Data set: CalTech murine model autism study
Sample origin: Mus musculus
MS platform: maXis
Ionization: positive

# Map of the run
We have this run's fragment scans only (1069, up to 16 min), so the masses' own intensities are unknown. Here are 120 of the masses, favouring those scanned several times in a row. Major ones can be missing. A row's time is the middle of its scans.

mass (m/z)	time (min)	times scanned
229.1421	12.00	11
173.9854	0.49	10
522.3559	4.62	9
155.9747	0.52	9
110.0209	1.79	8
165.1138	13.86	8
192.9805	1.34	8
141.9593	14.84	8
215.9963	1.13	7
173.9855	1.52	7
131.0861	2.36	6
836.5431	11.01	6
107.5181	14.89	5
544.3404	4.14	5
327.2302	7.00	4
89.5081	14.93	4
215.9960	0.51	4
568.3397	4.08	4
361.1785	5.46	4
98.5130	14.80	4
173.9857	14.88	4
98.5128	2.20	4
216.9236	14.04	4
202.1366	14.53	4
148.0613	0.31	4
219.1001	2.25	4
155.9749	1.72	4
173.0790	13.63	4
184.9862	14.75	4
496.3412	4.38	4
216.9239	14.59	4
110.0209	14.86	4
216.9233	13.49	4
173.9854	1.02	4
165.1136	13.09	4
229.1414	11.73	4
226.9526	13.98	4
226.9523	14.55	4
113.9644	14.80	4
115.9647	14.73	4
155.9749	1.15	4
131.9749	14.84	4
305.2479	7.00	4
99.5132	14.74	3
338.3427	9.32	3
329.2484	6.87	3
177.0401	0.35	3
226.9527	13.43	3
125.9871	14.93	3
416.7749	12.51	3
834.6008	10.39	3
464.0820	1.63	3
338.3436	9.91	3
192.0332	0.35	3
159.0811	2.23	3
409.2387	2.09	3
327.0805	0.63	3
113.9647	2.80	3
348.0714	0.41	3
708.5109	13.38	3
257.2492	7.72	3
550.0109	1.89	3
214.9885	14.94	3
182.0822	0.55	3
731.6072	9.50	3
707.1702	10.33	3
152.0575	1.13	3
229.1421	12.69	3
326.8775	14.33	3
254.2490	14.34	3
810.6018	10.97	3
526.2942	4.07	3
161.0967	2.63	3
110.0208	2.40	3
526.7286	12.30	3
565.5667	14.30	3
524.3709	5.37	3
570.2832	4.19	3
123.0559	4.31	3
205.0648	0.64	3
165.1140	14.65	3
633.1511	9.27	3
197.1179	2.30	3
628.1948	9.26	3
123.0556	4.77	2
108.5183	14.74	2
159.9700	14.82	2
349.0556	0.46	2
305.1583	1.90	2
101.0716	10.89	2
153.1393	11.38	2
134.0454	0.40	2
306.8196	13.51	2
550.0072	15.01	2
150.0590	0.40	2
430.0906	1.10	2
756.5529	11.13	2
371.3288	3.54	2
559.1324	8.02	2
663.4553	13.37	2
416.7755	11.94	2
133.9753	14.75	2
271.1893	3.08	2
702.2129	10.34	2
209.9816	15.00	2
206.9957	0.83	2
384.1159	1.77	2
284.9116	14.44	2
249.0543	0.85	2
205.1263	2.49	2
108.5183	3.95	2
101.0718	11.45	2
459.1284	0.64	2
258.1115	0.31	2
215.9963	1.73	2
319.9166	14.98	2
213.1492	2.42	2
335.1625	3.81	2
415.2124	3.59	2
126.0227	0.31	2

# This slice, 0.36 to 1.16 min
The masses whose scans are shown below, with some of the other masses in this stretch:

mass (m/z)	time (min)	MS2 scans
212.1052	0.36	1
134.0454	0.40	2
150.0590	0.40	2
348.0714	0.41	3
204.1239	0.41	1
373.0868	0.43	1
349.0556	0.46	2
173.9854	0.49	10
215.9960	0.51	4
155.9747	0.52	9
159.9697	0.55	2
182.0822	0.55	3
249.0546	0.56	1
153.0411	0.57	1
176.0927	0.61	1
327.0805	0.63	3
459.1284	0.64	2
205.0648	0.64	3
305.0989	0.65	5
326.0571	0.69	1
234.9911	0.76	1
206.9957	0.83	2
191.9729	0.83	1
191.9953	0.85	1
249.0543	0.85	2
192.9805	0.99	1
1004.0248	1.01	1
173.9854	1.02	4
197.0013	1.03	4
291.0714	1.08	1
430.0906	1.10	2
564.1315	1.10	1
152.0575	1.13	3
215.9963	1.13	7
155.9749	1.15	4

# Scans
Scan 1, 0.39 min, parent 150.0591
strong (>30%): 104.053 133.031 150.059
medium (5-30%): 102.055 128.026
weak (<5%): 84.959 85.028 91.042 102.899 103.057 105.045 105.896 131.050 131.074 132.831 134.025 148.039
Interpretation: [M+H]+ of C5H11NO2S, probably Methionine, CSCCC(N)C(=O)O.
Peaks:
150.059: C5H12NO2S+ precursor
133.031: C5H9O2S+ (NH3 lost)
104.053: C4H10NS+ (CH2O2 lost)
102.055: C4H8NO2+ (CH4S lost)
Possible structures for C5H11NO2S [M+H]+ (probability):
Methionine, CSCCC(N)C(=O)O 0.88
none of these 0.12

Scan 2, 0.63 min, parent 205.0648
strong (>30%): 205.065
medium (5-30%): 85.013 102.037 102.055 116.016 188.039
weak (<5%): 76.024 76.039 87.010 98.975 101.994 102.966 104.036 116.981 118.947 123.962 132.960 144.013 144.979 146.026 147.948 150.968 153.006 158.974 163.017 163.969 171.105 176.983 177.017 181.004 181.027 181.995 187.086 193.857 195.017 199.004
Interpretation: Ion C7H13N2O3S+, likely [M+H]+ of C7H12N2O3S; structure open. A better scan would help confirm this.
Peaks:
205.065: C7H13N2O3S+ precursor
163.017: C4H7N2O3S+ (C3H6 lost)
146.026: C5H8NO2S+ (C2H5NO lost)
116.016: C4H6NOS+ (C3H7NO2 lost)
102.055: C4H8NO2+
102.037: C4H8NS+
76.039: C2H6NO2+
Possible structures for C7H12N2O3S [M+H]+ (probability):
2-[(2-methyl-1,3-thiazolidine-4-carbonyl)amino]acetic acid, CC1NC(C(=O)NCC(=O)O)CS1 0.29
none of these 0.71

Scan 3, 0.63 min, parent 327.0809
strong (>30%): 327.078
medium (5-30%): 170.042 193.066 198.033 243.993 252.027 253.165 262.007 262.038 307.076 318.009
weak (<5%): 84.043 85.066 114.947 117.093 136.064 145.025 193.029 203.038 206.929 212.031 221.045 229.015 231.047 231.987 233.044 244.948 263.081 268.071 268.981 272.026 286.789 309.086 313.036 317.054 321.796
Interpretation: Best ion formula, uncertain: C11H16N2NaO8+. A better scan would help confirm this.

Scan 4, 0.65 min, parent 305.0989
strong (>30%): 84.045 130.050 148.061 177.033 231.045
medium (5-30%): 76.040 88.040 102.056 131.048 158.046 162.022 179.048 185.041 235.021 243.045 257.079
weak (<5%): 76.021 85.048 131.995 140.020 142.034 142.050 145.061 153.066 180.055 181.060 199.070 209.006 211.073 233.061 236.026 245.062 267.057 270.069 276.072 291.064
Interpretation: Ion C11H17N2O8+, likely [M+H]+ of C11H16N2O8; structure open.
Peaks:
276.072: C10H14NO8+ (CH3N lost)
235.021: C6H7N2O8+ (C5H10 lost)
185.041: C3H9N2O7+
158.046: C6H8NO4+
148.061: C5H10NO4+
131.048: C9H7O+
130.050: C5H8NO3+
102.056: C4H8NO2+
88.040: C3H6NO2+
84.045: C4H6NO+
76.040: C2H6NO2+
Possible structures for C11H16N2O8 [M+H]+ (probability):
spaglumic acid, CC(=O)NC(CC(=O)O)C(=O)NC(CCC(=O)O)C(=O)O 0.13
CC(=O)NC(CC(=O)NC(CCC(=O)O)C(=O)O)C(=O)O 0.08
none of these 0.79

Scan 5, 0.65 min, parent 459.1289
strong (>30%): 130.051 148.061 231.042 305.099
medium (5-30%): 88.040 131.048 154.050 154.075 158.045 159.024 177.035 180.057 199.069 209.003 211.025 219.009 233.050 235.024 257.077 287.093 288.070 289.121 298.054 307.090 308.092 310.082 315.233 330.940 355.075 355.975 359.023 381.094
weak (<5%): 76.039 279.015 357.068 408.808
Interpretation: Reads as metal adduct ion.

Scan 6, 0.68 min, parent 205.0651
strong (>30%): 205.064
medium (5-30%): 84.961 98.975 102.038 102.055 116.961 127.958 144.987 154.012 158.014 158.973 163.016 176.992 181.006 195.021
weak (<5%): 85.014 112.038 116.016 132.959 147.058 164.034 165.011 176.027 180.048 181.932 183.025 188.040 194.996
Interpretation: The ion is C7H13N2O3S+. A better scan would help confirm this.

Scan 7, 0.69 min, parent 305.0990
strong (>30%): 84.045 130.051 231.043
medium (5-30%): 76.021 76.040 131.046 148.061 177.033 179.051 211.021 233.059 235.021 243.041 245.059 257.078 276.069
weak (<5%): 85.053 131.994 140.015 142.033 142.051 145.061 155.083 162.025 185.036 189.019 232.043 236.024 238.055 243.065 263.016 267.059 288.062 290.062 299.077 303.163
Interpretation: Ion C11H17N2O8+, likely [M+H]+ of C11H16N2O8; structure open.
Peaks:
276.069: C10H14NO8+ (CH3N lost)
257.078: C10H13N2O6+ (CH4O2 lost)
235.021: C6H7N2O8+ (C5H10 lost)
211.021: C4H7N2O8+ (C7H10 lost)
148.061: C5H10NO4+
130.051: C5H8NO3+
84.045: C4H6NO+
76.040: C2H6NO2+
Possible structures for C11H16N2O8 [M+H]+ (probability):
spaglumic acid, CC(=O)NC(CC(=O)O)C(=O)NC(CCC(=O)O)C(=O)O 0.13
CC(=O)NC(CC(=O)NC(CCC(=O)O)C(=O)O)C(=O)O 0.08
none of these 0.79

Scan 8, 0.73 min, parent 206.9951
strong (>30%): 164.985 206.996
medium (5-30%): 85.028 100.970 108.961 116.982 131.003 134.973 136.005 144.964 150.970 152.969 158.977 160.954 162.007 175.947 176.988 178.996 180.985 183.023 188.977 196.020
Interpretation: Losses from the precursor: C2H2O to 164.985, C2H6O to 160.954. No confident formula. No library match.

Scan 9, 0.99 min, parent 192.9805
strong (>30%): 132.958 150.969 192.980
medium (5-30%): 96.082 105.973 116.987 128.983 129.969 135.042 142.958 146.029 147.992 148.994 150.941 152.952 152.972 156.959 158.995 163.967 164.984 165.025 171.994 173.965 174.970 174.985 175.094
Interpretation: Losses from the precursor: H2O to 174.970, 2 H2O to 156.959, C2H2O to 150.969, C2H4O2 to 132.958. No confident formula. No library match.

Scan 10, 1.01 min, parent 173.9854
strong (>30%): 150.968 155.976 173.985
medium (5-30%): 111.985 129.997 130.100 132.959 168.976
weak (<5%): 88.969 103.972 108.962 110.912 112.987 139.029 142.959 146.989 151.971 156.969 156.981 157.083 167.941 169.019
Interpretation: Reads as inorganic or metal-containing ion.

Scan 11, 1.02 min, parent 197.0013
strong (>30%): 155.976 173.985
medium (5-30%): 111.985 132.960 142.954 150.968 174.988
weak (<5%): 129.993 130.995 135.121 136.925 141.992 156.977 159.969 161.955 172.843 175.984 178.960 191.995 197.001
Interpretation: Reads as inorganic or metal-containing ion.

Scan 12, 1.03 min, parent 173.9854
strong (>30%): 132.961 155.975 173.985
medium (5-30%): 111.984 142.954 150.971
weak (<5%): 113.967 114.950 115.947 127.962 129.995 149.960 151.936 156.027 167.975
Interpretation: Reads as inorganic or metal-containing ion.

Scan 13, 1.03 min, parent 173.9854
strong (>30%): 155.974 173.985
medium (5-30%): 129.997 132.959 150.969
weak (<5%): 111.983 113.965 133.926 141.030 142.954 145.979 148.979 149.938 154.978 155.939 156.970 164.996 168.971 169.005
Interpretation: Reads as inorganic or metal-containing ion.

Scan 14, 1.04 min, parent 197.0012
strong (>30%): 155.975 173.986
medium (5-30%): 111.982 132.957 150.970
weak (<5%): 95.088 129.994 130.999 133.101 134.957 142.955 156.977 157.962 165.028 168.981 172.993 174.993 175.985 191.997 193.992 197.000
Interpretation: Reads as inorganic or metal-containing ion.

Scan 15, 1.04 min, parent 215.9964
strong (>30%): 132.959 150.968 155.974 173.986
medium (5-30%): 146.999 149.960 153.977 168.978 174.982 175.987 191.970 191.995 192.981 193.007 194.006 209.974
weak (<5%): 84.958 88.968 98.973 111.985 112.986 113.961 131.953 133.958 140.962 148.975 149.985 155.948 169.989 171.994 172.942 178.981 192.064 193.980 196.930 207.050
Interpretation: Reads as inorganic or metal-containing ion.

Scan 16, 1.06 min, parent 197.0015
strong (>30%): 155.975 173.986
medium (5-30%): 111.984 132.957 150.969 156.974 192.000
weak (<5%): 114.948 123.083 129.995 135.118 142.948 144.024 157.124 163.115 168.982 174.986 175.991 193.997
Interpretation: Reads as inorganic or metal-containing ion.

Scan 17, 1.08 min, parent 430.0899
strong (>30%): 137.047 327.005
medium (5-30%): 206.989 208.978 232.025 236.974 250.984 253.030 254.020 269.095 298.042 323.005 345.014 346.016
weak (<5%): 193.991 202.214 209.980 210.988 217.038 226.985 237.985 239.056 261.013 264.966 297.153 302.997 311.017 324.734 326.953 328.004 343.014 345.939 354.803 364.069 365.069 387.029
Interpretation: Candidate ion formulas, none certain: C16H20N3O9S+ 0.10. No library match.

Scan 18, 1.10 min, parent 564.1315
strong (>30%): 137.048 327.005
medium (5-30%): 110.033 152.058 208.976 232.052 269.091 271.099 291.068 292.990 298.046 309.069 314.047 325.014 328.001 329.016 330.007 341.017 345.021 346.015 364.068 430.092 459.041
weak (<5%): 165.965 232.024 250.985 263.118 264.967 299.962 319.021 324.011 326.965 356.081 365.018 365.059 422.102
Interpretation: Candidate ion formulas, none certain: C23H27NNaO14+ 0.13. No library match.

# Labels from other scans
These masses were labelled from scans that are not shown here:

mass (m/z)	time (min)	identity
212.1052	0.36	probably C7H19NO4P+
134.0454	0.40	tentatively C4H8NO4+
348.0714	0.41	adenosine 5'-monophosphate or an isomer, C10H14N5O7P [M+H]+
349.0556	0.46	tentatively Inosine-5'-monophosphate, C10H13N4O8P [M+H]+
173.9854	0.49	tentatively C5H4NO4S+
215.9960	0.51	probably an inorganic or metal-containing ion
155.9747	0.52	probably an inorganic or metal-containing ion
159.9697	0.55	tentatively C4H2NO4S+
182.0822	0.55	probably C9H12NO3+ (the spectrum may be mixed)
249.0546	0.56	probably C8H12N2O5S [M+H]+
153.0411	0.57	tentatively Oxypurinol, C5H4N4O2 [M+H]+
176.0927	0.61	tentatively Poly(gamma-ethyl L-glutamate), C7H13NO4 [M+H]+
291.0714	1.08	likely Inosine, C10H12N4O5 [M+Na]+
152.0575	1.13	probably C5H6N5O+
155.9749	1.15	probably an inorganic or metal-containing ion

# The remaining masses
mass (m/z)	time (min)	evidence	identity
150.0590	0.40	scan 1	likely Methionine, C5H11NO2S [M+H]+
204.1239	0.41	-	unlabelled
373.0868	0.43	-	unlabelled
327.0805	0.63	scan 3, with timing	probably [M+Na]+ of the molecule that gives 305.0989 (C11H16N2O8)
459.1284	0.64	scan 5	probably a metal adduct ion
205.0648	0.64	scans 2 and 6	probably C7H12N2O3S [M+H]+
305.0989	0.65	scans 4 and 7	probably C11H16N2O8 [M+H]+
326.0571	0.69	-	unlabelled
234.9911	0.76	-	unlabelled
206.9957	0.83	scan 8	unlabelled
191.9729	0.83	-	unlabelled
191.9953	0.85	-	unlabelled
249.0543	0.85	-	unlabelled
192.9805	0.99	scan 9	unlabelled
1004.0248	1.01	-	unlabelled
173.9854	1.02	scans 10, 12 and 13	probably an inorganic or metal-containing ion
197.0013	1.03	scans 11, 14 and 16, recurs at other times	probably an inorganic or metal-containing ion (perhaps background, or a peak's tail)
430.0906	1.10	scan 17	unlabelled
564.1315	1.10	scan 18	unlabelled
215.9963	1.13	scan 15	probably an inorganic or metal-containing ion

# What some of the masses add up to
- At 0.65 min, 2 masses probably come from one molecule, C11H16N2O8: 305.0989 [M+H]+ and 327.0805 [M+Na]+.